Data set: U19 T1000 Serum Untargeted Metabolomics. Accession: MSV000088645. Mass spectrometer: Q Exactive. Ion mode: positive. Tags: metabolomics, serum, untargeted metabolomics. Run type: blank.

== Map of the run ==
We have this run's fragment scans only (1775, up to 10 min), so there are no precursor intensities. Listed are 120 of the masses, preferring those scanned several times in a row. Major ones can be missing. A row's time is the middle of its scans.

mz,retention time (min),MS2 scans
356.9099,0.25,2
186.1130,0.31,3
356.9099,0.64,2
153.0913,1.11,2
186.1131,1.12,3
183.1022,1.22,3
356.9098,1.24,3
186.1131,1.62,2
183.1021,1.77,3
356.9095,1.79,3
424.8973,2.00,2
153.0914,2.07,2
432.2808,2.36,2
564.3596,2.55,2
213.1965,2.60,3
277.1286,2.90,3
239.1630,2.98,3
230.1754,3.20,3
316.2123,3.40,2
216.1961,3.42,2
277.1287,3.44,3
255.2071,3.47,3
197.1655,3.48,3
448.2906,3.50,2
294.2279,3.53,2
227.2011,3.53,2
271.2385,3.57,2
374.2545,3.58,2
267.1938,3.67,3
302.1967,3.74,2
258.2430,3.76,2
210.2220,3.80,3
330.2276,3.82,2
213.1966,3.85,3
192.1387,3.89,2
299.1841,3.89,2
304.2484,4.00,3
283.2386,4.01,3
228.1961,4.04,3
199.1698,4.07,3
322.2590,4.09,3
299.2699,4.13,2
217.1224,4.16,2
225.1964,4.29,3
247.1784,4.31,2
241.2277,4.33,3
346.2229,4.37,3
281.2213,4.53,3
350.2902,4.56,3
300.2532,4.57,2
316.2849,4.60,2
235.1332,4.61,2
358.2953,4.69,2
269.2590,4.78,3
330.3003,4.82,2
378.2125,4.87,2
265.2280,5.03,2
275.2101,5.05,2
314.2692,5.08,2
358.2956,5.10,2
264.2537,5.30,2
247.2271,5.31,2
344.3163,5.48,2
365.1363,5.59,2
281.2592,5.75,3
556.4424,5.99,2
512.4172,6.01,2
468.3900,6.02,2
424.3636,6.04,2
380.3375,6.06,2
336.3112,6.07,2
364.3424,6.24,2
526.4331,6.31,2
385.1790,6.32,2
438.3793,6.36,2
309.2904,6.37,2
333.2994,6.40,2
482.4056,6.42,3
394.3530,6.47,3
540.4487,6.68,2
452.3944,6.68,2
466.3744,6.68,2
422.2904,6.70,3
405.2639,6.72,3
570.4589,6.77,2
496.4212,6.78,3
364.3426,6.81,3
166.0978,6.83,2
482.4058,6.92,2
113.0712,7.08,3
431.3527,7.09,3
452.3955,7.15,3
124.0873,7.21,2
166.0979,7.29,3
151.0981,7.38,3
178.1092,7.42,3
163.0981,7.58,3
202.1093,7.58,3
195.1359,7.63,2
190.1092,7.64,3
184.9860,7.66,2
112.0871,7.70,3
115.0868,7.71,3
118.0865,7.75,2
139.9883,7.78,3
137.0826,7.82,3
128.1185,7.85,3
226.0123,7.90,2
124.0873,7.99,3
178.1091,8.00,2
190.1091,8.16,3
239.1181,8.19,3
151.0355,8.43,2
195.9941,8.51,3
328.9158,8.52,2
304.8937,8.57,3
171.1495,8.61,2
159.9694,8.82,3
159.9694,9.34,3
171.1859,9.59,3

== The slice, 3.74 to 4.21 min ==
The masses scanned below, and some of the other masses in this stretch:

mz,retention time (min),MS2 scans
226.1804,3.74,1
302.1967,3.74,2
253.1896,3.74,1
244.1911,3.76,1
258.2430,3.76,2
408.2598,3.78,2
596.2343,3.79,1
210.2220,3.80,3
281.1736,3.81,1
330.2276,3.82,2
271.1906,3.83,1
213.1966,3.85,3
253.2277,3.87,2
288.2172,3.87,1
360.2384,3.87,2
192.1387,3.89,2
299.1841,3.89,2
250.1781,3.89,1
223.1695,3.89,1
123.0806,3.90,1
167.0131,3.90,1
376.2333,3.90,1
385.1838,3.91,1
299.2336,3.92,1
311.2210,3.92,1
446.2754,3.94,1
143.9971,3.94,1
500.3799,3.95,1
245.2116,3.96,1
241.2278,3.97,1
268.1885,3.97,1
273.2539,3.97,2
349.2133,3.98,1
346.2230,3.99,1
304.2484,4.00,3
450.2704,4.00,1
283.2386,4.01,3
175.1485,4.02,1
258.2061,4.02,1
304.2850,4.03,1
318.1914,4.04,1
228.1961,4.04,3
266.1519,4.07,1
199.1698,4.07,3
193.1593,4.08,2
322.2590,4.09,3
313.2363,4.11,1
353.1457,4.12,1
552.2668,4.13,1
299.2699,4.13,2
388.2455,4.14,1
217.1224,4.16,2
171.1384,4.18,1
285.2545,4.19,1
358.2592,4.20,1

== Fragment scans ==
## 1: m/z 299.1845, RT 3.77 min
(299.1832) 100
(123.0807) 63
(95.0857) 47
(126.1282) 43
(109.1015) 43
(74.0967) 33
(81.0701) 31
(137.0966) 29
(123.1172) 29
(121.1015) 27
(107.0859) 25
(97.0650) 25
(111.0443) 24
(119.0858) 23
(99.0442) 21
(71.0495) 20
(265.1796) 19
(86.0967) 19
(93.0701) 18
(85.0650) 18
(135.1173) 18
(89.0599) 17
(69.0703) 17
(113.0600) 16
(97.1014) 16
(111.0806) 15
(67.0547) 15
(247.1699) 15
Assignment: Fragments with one fitting formula: 137.0966 C9H13O+, 135.1173 C10H15+, 126.1282 C8H16N+, 123.1172 C9H15+, 121.1015 C9H13+, 119.0858 C9H11+, 113.0600 C6H9O2+, 111.0806 C7H11O+, 111.0443 C6H7O2+, 109.1015 C8H13+, 107.0859 C8H11+, 99.0442 C5H7O2+, 97.1014 C7H13+, 97.0650 C6H9O+, 95.0857 C7H11+, 93.0701 C7H9+, 89.0599 C4H9O2+, 86.0967 C5H12N+, 85.0650 C5H9O+, 81.0701 C6H9+, 74.0967 C4H12N+, 71.0495 C4H7O+, 69.0703 C5H9+, 67.0547 C5H7+. Formula: undetermined. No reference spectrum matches.

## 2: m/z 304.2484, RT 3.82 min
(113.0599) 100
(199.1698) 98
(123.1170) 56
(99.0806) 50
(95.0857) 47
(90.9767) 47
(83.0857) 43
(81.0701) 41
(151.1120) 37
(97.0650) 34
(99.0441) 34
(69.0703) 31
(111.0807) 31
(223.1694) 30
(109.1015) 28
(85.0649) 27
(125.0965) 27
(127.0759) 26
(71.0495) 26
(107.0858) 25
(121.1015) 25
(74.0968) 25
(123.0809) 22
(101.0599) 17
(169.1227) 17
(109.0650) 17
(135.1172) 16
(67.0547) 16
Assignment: Best ion formula, uncertain: C16H34NO4+. This ion alone may not settle the call. Confidence 0.86.
Fragment ions: 223.1694: C14H23O2+; 199.1698: C12H23O2+; 151.1120: C10H15O+; 135.1172: C10H15+; 127.0759: C7H11O2+; 125.0965: C8H13O+; 123.1170: C9H15+; 121.1015: C9H13+; 113.0599: C6H9O2+; 111.0807: C7H11O+; 109.1015: C8H13+; 109.0650: C7H9O+; 107.0858: C8H11+; 101.0599: C5H9O2+; 99.0806: C6H11O+; 99.0441: C5H7O2+; 97.0650: C6H9O+; 95.0857: C7H11+; 85.0649: C5H9O+; 83.0857: C6H11+; 81.0701: C6H9+; 74.0968: C4H12N+; 71.0495: C4H7O+; 69.0703: C5H9+; 67.0547: C5H7+

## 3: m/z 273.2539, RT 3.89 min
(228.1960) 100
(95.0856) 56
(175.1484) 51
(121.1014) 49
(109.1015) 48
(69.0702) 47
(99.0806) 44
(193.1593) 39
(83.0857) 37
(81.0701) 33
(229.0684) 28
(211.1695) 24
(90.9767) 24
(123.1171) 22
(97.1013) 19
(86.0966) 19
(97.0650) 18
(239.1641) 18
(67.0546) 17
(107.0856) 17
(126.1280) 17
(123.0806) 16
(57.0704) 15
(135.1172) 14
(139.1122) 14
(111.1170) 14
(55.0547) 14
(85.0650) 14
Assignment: Losses from the precursor: C2H7N to 228.1960. Fragments with one fitting formula: 126.1280 C8H16N+, 123.1171 C9H15+, 111.1170 C8H15+, 109.1015 C8H13+, 99.0806 C6H11O+, 97.1013 C7H13+, 95.0856 C7H11+, 86.0966 C5H12N+, 85.0650 C5H9O+, 83.0857 C6H11+, 81.0701 C6H9+, 69.0702 C5H9+, 67.0546 C5H7+, 57.0704 C4H9+, 55.0547 C4H7+. Tentative formulas, best first: C15H33N2O2+ 0.16. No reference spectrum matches.

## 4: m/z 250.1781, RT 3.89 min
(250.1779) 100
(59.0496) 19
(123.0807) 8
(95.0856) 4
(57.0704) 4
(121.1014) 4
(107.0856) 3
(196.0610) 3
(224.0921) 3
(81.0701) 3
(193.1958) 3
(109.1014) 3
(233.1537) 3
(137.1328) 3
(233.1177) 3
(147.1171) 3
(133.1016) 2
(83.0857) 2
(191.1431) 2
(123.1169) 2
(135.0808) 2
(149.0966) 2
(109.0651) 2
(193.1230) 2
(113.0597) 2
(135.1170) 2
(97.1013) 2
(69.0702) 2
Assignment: [M+Na]+ of C13H25NO2; a weak lead is 13-aminotridec-8-enoic acid, NCCCCC=CCCCCCCC(=O)O or something close to it. This ion alone may not settle the call. Confidence 0.62.
Fragment ions: 250.1779: C13H25NNaO2+ precursor; 191.1431: C13H19O+; 149.0966: C10H13O+; 147.1171: C11H15+; 137.1328: C10H17+; 135.1170: C10H15+; 135.0808: C9H11O+; 133.1016: C10H13+; 123.1169: C9H15+; 121.1014: C9H13+; 113.0597: C6H9O2+; 109.1014: C8H13+; 109.0651: C7H9O+; 107.0856: C8H11+; 97.1013: C7H13+; 95.0856: C7H11+; 83.0857: C6H11+; 81.0701: C6H9+; 69.0702: C5H9+; 59.0496: C3H7O+; 57.0704: C4H9+

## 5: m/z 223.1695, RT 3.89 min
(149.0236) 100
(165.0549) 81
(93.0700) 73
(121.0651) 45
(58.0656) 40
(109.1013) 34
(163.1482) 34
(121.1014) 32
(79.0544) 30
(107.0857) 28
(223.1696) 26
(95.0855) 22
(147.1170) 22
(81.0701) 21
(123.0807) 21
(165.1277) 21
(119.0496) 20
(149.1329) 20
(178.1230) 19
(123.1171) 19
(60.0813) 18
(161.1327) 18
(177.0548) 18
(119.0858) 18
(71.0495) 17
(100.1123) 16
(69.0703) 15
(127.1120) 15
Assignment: C14H23O2+; most likely C14H22O2 as [M+H]+. No structure assigned. Confidence 0.83.
Fragment ions: 223.1696: C14H23O2+ precursor; 165.1277: C11H17O+ loss of C3H6O; 163.1482: C12H19+ loss of C2H4O2; 161.1327: C12H17+ loss of C2H6O2; 149.1329: C11H17+ loss of C3H6O2; 147.1170: C11H15+ loss of C3H8O2; 127.1120: C8H15O+ loss of C6H8O; 123.1171: C9H15+; 121.1014: C9H13+; 121.0651: C8H9O+; 119.0858: C9H11+; 119.0496: C8H7O+; 109.1013: C8H13+; 107.0857: C8H11+; 95.0855: C7H11+; 93.0700: C7H9+; 81.0701: C6H9+; 79.0544: C6H7+; 71.0495: C4H7O+; 69.0703: C5H9+

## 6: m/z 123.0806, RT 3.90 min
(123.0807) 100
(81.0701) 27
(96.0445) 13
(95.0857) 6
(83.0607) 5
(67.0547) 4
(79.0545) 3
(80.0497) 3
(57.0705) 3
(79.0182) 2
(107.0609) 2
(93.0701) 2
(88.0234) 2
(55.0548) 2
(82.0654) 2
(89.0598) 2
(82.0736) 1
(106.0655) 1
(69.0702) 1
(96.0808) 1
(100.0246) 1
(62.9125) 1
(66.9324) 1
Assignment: Composition C8H11O+; not identified further. Confidence 0.96.
Fragment ions: 95.0857: C7H11+ loss of CO; 93.0701: C7H9+ loss of CH2O; 81.0701: C6H9+ loss of C2H2O; 79.0545: C6H7+ loss of C2H4O; 79.0182: C5H3O+ loss of C3H8; 69.0702: C5H9+ loss of C3H2O; 67.0547: C5H7+ loss of C3H4O; 57.0705: C4H9+ loss of C4H2O; 55.0548: C4H7+ loss of C4H4O

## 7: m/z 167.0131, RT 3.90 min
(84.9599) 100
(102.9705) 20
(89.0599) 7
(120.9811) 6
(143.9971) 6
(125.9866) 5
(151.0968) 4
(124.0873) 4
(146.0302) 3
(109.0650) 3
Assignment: Likely inorganic or metal-containing ion. Confidence 0.80.

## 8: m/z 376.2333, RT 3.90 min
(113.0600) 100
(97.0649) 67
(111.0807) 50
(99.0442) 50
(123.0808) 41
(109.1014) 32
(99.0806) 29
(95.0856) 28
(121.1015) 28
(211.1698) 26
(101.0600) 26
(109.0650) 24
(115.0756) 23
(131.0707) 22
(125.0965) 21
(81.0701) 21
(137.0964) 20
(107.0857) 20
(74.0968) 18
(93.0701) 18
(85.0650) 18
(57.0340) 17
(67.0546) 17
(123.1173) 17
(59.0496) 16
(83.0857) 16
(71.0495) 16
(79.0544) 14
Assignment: C18H34NO7+; most likely C18H30O7 as [M+NH4]+. No structure assigned. Confidence 0.93.
Fragment ions: 211.1698: C13H23O2+; 137.0964: C9H13O+; 131.0707: C6H11O3+; 125.0965: C8H13O+; 123.1173: C9H15+; 121.1015: C9H13+; 115.0756: C6H11O2+; 113.0600: C6H9O2+; 111.0807: C7H11O+; 109.1014: C8H13+; 109.0650: C7H9O+; 107.0857: C8H11+; 101.0600: C5H9O2+; 99.0806: C6H11O+; 99.0442: C5H7O2+; 97.0649: C6H9O+; 95.0856: C7H11+; 93.0701: C7H9+; 85.0650: C5H9O+; 83.0857: C6H11+; 81.0701: C6H9+; 79.0544: C6H7+; 71.0495: C4H7O+; 67.0546: C5H7+; 59.0496: C3H7O+; 57.0340: C3H5O+

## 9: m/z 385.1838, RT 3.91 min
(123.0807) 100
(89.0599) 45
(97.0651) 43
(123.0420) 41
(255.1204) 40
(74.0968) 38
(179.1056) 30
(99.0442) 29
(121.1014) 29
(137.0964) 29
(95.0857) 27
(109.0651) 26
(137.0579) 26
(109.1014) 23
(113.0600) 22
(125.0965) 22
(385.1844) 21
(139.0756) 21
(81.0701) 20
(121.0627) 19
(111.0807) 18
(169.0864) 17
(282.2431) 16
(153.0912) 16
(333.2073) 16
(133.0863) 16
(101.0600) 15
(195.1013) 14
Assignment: Fragments with one fitting formula: 137.0964 C9H13O+, 133.0863 C6H13O3+, 125.0965 C8H13O+, 121.1014 C9H13+, 113.0600 C6H9O2+, 111.0807 C7H11O+, 109.1014 C8H13+, 109.0651 C7H9O+, 101.0600 C5H9O2+, 99.0442 C5H7O2+, 97.0651 C6H9O+, 95.0857 C7H11+, 89.0599 C4H9O2+, 81.0701 C6H9+, 74.0968 C4H12N+. Formula: undetermined. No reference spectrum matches.

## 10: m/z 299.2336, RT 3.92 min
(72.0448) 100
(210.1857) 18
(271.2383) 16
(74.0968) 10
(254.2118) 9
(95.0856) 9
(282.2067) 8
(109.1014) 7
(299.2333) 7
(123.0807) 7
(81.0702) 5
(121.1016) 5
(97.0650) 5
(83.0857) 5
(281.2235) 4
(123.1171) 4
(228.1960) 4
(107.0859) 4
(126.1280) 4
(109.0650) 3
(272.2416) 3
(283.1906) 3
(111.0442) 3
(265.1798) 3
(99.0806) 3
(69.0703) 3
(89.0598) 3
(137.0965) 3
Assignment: Best ion formula, uncertain: C16H31N2O3+. Confidence 0.77.
Fragment ions: 299.2333: C16H31N2O3+ precursor; 282.2067: C16H28NO3+ loss of NH3; 281.2235: C16H29N2O2+ loss of H2O; 271.2383: C15H31N2O2+ loss of CO; 254.2118: C15H28NO2+ loss of CH3NO; 228.1960: C13H26NO2+ loss of C3H5NO; 210.1857: C13H24NO+ loss of C3H7NO2; 123.1171: C9H15+; 121.1016: C9H13+; 109.1014: C8H13+; 97.0650: C6H9O+; 95.0856: C7H11+; 83.0857: C6H11+; 81.0702: C6H9+; 74.0968: C4H12N+; 72.0448: C3H6NO+

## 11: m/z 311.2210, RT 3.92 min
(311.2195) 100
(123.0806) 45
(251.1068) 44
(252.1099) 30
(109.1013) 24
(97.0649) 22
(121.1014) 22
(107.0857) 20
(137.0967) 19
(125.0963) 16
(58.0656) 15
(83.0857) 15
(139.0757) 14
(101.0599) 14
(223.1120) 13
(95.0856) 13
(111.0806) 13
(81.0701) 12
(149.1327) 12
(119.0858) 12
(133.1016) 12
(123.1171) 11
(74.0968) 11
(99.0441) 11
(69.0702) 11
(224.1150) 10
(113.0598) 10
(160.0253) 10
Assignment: Fragments with one fitting formula: 149.1327 C11H17+, 137.0967 C9H13O+, 133.1016 C10H13+, 125.0963 C8H13O+, 123.1171 C9H15+, 121.1014 C9H13+, 119.0858 C9H11+, 113.0598 C6H9O2+, 111.0806 C7H11O+, 109.1013 C8H13+, 107.0857 C8H11+, 101.0599 C5H9O2+, 99.0441 C5H7O2+, 97.0649 C6H9O+, 95.0856 C7H11+, 83.0857 C6H11+, 81.0701 C6H9+, 74.0968 C4H12N+, 69.0702 C5H9+, 58.0656 C3H8N+. Formula: undetermined. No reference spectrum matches.

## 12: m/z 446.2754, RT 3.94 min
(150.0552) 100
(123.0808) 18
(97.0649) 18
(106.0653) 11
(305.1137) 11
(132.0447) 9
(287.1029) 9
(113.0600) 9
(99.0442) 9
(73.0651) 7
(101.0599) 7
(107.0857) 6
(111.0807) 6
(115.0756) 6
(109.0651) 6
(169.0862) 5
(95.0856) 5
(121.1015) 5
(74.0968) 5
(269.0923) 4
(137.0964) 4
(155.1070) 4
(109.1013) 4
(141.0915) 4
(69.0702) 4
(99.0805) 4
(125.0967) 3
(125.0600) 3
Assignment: Best ion formula, uncertain: C22H40NO8+. Confidence 0.54.
Fragment ions: 169.0862: C9H13O3+; 155.1070: C9H15O2+; 150.0552: C8H8NO2+; 137.0964: C9H13O+; 132.0447: C8H6NO+; 121.1015: C9H13+; 115.0756: C6H11O2+; 113.0600: C6H9O2+; 111.0807: C7H11O+; 109.1013: C8H13+; 109.0651: C7H9O+; 107.0857: C8H11+; 106.0653: C7H8N+; 101.0599: C5H9O2+; 99.0442: C5H7O2+; 97.0649: C6H9O+; 95.0856: C7H11+; 74.0968: C4H12N+; 73.0651: C4H9O+

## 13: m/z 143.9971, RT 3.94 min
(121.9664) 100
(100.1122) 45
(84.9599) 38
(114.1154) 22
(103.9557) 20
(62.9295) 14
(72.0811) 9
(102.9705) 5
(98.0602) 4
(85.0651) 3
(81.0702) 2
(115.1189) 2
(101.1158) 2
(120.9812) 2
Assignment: Formula: undetermined. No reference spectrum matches.

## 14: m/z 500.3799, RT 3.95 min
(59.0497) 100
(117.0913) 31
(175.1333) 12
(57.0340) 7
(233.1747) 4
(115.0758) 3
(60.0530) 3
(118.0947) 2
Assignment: Likely PPG (8), CC(O)COC(C)COC(C)COC(C)COC(C)COC(C)COC(C)COC(C)CO (C24H50O9, [M+NH4]+). Confidence 0.72. Class: Organooxygen compounds.
Chance of each structure for C24H50O9 [M+NH4]+: PPG (8), CC(O)COC(C)COC(C)COC(C)COC(C)COC(C)COC(C)COC(C)CO 0.72; CC(O)COC(C)COC(C)COC(C)COCC(C)OCC(C)OCC(C)OCC(C)O 0.06; not listed 0.22
Fragment ions: 175.1333: C9H19O3+; 117.0913: C6H13O2+; 59.0497: C3H7O+; 57.0340: C3H5O+

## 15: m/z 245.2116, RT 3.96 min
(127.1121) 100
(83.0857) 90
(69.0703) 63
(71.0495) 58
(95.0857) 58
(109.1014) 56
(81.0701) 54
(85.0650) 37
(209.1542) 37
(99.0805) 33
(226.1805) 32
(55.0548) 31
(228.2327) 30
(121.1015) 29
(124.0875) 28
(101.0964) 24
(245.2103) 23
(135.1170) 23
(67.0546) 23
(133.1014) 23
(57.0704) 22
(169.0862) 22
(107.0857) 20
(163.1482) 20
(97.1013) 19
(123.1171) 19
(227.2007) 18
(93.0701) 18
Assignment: C14H29O3+; most likely C14H28O3 as [M+H]+. No structure assigned. Confidence 0.80.
Fragment ions: 245.2103: C14H29O3+ precursor; 227.2007: C14H27O2+ loss of H2O; 163.1482: C12H19+; 133.1014: C10H13+; 127.1121: C8H15O+; 123.1171: C9H15+; 121.1015: C9H13+; 109.1014: C8H13+; 107.0857: C8H11+; 101.0964: C6H13O+; 99.0805: C6H11O+; 97.1013: C7H13+; 95.0857: C7H11+; 93.0701: C7H9+; 85.0650: C5H9O+; 83.0857: C6H11+; 81.0701: C6H9+; 71.0495: C4H7O+; 69.0703: C5H9+; 67.0546: C5H7+; 57.0704: C4H9+; 55.0548: C4H7+

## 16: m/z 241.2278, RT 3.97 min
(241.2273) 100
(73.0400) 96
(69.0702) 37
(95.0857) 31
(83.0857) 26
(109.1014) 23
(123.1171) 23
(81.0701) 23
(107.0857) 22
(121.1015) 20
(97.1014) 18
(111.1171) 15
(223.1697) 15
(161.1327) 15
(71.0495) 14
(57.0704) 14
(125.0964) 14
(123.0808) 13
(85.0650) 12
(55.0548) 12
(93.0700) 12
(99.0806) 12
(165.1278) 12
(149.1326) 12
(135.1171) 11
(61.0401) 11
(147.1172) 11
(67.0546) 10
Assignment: Best ion formula, uncertain: C14H29N2O+. Confidence 0.76.
Fragment ions: 241.2273: C14H29N2O+ precursor; 149.1326: C11H17+; 125.0964: C8H13O+; 123.1171: C9H15+; 121.1015: C9H13+; 111.1171: C8H15+; 109.1014: C8H13+; 107.0857: C8H11+; 99.0806: C6H11O+; 97.1014: C7H13+; 95.0857: C7H11+; 93.0700: C7H9+; 85.0650: C5H9O+; 83.0857: C6H11+; 81.0701: C6H9+; 73.0400: C2H5N2O+; 71.0495: C4H7O+; 69.0702: C5H9+; 67.0546: C5H7+; 57.0704: C4H9+; 55.0548: C4H7+

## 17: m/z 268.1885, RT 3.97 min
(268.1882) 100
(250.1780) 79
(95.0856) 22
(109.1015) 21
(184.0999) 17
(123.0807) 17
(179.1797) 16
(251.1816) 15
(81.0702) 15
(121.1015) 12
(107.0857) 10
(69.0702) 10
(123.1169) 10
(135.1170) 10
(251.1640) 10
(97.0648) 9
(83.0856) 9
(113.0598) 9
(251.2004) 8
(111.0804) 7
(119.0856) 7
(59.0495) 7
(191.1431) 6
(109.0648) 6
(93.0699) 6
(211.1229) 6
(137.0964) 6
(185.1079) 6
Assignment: Losses from the precursor: H2O to 250.1780. Fragments with one fitting formula: 83.0856 C6H11+, 69.0702 C5H9+, 59.0495 C3H7O+. Tentative formulas, best first: C13H27NNaO3+ 0.36. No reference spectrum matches.

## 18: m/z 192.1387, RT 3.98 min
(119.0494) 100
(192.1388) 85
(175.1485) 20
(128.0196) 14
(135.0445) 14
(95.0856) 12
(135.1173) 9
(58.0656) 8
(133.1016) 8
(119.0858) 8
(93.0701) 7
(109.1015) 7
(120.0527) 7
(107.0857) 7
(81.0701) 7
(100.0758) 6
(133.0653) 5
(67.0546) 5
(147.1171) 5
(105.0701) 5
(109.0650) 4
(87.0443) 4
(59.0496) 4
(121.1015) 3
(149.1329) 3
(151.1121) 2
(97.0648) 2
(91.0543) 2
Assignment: Composition C12H18NO+; not identified further. This scan alone may not settle the call. Confidence 0.98.
Fragment ions: 192.1388: C12H18NO+ precursor; 147.1171: C11H15+ loss of CH3NO; 135.1173: C10H15+ loss of C2H3NO; 133.1016: C10H13+ loss of C2H5NO; 133.0653: C9H9O+ loss of C3H9N; 119.0858: C9H11+ loss of C3H7NO; 119.0494: C8H7O+ loss of C4H11N; 109.1015: C8H13+ loss of C4H5NO; 109.0650: C7H9O+ loss of C5H9N; 107.0857: C8H11+ loss of C4H7NO; 105.0701: C8H9+ loss of C4H9NO; 100.0758: C5H10NO+ loss of C7H8; 95.0856: C7H11+ loss of C5H7NO; 93.0701: C7H9+ loss of C5H9NO; 81.0701: C6H9+; 67.0546: C5H7+; 58.0656: C3H8N+

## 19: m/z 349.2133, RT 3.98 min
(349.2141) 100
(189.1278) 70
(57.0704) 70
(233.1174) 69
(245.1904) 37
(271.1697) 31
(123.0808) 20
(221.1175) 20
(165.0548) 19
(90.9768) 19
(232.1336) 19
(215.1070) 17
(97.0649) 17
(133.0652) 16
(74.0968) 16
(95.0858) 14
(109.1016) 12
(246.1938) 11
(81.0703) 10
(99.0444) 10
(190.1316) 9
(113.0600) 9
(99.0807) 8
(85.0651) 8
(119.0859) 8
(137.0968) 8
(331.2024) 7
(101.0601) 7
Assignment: C19H29N2O4+; most likely C19H28N2O4 as [M+H]+. No structure assigned. Confidence 0.89.
Fragment ions: 349.2141: C19H29N2O4+ precursor; 331.2024: C19H27N2O3+ loss of H2O; 271.1697: C18H23O2+ loss of CH6N2O2; 245.1904: C17H25O+; 233.1174: C14H17O3+; 232.1336: C14H18NO2+; 221.1175: C13H17O3+; 215.1070: C14H15O2+; 189.1278: C13H17O+; 165.0548: C9H9O3+; 137.0968: C9H13O+; 133.0652: C9H9O+; 119.0859: C9H11+; 113.0600: C6H9O2+; 109.1016: C8H13+; 101.0601: C5H9O2+; 99.0807: C6H11O+; 99.0444: C5H7O2+; 97.0649: C6H9O+; 95.0858: C7H11+; 85.0651: C5H9O+; 81.0703: C6H9+; 74.0968: C4H12N+; 57.0704: C4H9+

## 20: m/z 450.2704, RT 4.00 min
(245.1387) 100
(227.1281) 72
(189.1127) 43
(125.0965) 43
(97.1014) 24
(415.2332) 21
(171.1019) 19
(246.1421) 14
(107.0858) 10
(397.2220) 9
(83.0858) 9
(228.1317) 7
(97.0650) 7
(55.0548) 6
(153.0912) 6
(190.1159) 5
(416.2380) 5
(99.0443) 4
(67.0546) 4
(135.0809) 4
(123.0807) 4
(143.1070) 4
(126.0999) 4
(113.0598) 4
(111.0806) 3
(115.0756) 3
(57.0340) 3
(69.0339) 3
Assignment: Best ion formula, uncertain: C21H40NO9+.
Fragment ions: 415.2332: C21H35O8+ loss of H2O + NH3; 397.2220: C21H33O7+ loss of 2 H2O + NH3; 245.1387: C12H21O5+; 227.1281: C12H19O4+; 189.1127: C9H17O4+; 171.1019: C9H15O3+; 153.0912: C9H13O2+; 125.0965: C8H13O+; 107.0858: C8H11+; 99.0443: C5H7O2+; 97.1014: C7H13+; 97.0650: C6H9O+; 83.0858: C6H11+; 67.0546: C5H7+; 55.0548: C4H7+

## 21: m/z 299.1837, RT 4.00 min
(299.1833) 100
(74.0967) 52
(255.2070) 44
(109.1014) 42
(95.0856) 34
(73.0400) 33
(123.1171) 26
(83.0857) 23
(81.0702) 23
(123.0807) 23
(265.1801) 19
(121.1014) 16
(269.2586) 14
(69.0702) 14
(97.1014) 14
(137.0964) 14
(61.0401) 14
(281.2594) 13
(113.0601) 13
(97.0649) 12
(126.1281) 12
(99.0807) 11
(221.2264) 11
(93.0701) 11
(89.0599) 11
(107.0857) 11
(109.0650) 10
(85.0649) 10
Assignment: Best ion formula, uncertain: C14H28NaO5+. This ion alone may not settle the call. Confidence 0.68.
Fragment ions: 299.1833: C14H28NaO5+ precursor; 137.0964: C9H13O+; 123.1171: C9H15+; 121.1014: C9H13+; 113.0601: C6H9O2+; 109.1014: C8H13+; 109.0650: C7H9O+; 107.0857: C8H11+; 99.0807: C6H11O+; 97.1014: C7H13+; 97.0649: C6H9O+; 95.0856: C7H11+; 93.0701: C7H9+; 89.0599: C4H9O2+; 85.0649: C5H9O+; 83.0857: C6H11+; 81.0702: C6H9+; 69.0702: C5H9+

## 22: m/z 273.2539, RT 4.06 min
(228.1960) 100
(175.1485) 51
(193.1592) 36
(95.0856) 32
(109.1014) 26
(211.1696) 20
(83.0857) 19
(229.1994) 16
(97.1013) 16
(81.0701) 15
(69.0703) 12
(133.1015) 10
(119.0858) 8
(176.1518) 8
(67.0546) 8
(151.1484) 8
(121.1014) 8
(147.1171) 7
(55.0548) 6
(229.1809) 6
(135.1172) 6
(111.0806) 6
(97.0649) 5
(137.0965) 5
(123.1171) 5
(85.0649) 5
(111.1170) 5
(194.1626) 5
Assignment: Losses from the precursor: C2H7N to 228.1960. Fragments with one fitting formula: 151.1484 C11H19+, 123.1171 C9H15+, 109.1014 C8H13+, 97.1013 C7H13+, 95.0856 C7H11+, 83.0857 C6H11+, 81.0701 C6H9+, 69.0703 C5H9+, 67.0546 C5H7+, 55.0548 C4H7+. Tentative formulas, best first: C15H33N2O2+ 0.12. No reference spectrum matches.

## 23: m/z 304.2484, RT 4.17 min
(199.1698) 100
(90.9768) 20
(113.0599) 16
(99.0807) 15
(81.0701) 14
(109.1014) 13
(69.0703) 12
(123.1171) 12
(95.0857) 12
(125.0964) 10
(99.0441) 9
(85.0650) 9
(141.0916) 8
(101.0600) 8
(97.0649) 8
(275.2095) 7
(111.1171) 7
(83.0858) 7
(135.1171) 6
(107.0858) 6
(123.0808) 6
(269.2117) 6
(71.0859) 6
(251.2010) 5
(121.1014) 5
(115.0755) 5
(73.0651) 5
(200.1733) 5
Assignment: Best ion formula, uncertain: C16H34NO4+. This ion alone may not settle the call. Confidence 0.86.
Fragment ions: 269.2117: C16H29O3+ loss of H2O + NH3; 251.2010: C16H27O2+ loss of 2 H2O + NH3; 199.1698: C12H23O2+; 141.0916: C8H13O2+; 135.1171: C10H15+; 125.0964: C8H13O+; 123.1171: C9H15+; 121.1014: C9H13+; 115.0755: C6H11O2+; 113.0599: C6H9O2+; 111.1171: C8H15+; 109.1014: C8H13+; 107.0858: C8H11+; 101.0600: C5H9O2+; 99.0807: C6H11O+; 99.0441: C5H7O2+; 97.0649: C6H9O+; 95.0857: C7H11+; 85.0650: C5H9O+; 83.0858: C6H11+; 81.0701: C6H9+; 73.0651: C4H9O+; 71.0859: C5H11+; 69.0703: C5H9+

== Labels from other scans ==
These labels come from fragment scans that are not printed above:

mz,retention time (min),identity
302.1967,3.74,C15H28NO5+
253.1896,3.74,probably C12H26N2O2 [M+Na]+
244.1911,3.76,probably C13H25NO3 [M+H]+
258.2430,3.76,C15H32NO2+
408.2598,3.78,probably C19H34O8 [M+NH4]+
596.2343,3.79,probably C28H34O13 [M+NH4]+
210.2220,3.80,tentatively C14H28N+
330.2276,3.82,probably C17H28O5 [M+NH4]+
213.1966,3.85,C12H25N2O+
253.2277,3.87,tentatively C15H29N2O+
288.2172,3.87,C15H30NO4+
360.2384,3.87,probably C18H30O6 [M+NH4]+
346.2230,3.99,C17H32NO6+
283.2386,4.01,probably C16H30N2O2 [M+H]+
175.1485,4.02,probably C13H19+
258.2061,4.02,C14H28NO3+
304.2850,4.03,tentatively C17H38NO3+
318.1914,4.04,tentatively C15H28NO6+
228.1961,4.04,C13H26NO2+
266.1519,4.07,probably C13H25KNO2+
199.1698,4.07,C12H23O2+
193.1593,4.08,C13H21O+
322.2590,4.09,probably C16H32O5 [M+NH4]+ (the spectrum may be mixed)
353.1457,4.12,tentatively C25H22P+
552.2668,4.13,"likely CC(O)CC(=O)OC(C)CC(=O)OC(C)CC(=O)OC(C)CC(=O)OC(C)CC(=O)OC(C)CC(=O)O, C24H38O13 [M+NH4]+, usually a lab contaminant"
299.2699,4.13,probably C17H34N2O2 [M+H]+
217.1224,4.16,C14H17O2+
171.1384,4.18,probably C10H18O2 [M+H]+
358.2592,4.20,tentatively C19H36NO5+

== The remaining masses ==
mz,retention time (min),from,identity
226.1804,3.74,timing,probably [M+H-H2O]+ of the molecule that gives 244.1911 (C13H25NO3)
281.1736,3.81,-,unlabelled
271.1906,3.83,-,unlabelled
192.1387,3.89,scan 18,probably C12H18NO+
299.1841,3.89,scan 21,tentatively C14H28NaO5+
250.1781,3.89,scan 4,"tentatively 13-aminotridec-8-enoic acid or an isomer, C13H25NO2 [M+Na]+"
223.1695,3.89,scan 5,probably C14H22O2 [M+H]+
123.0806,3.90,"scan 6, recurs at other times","C8H11O+ (perhaps background, or a peak's tail)"
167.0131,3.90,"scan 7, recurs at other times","probably an inorganic or metal-containing ion (perhaps background, or a peak's tail)"
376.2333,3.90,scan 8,probably C18H30O7 [M+NH4]+
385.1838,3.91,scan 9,unlabelled
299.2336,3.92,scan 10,tentatively C16H31N2O3+
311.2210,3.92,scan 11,unlabelled
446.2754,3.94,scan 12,tentatively C22H40NO8+
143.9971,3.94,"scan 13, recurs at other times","unlabelled (perhaps background, or a peak's tail)"
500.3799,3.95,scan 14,"likely PPG (8), C24H50O9 [M+NH4]+, usually a lab contaminant"
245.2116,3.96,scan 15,probably C14H28O3 [M+H]+
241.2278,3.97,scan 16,tentatively C14H29N2O+
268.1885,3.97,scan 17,unlabelled
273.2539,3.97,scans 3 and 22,unlabelled
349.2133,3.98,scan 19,probably C19H28N2O4 [M+H]+
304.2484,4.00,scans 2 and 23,tentatively C16H34NO4+
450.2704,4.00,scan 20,tentatively C21H40NO9+
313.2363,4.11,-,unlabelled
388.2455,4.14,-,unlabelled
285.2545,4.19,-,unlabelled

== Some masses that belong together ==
- At 3.76 min, 2 masses probably come from one molecule, C13H25NO3: 244.1911 [M+H]+ and 226.1804 [M+H-H2O]+.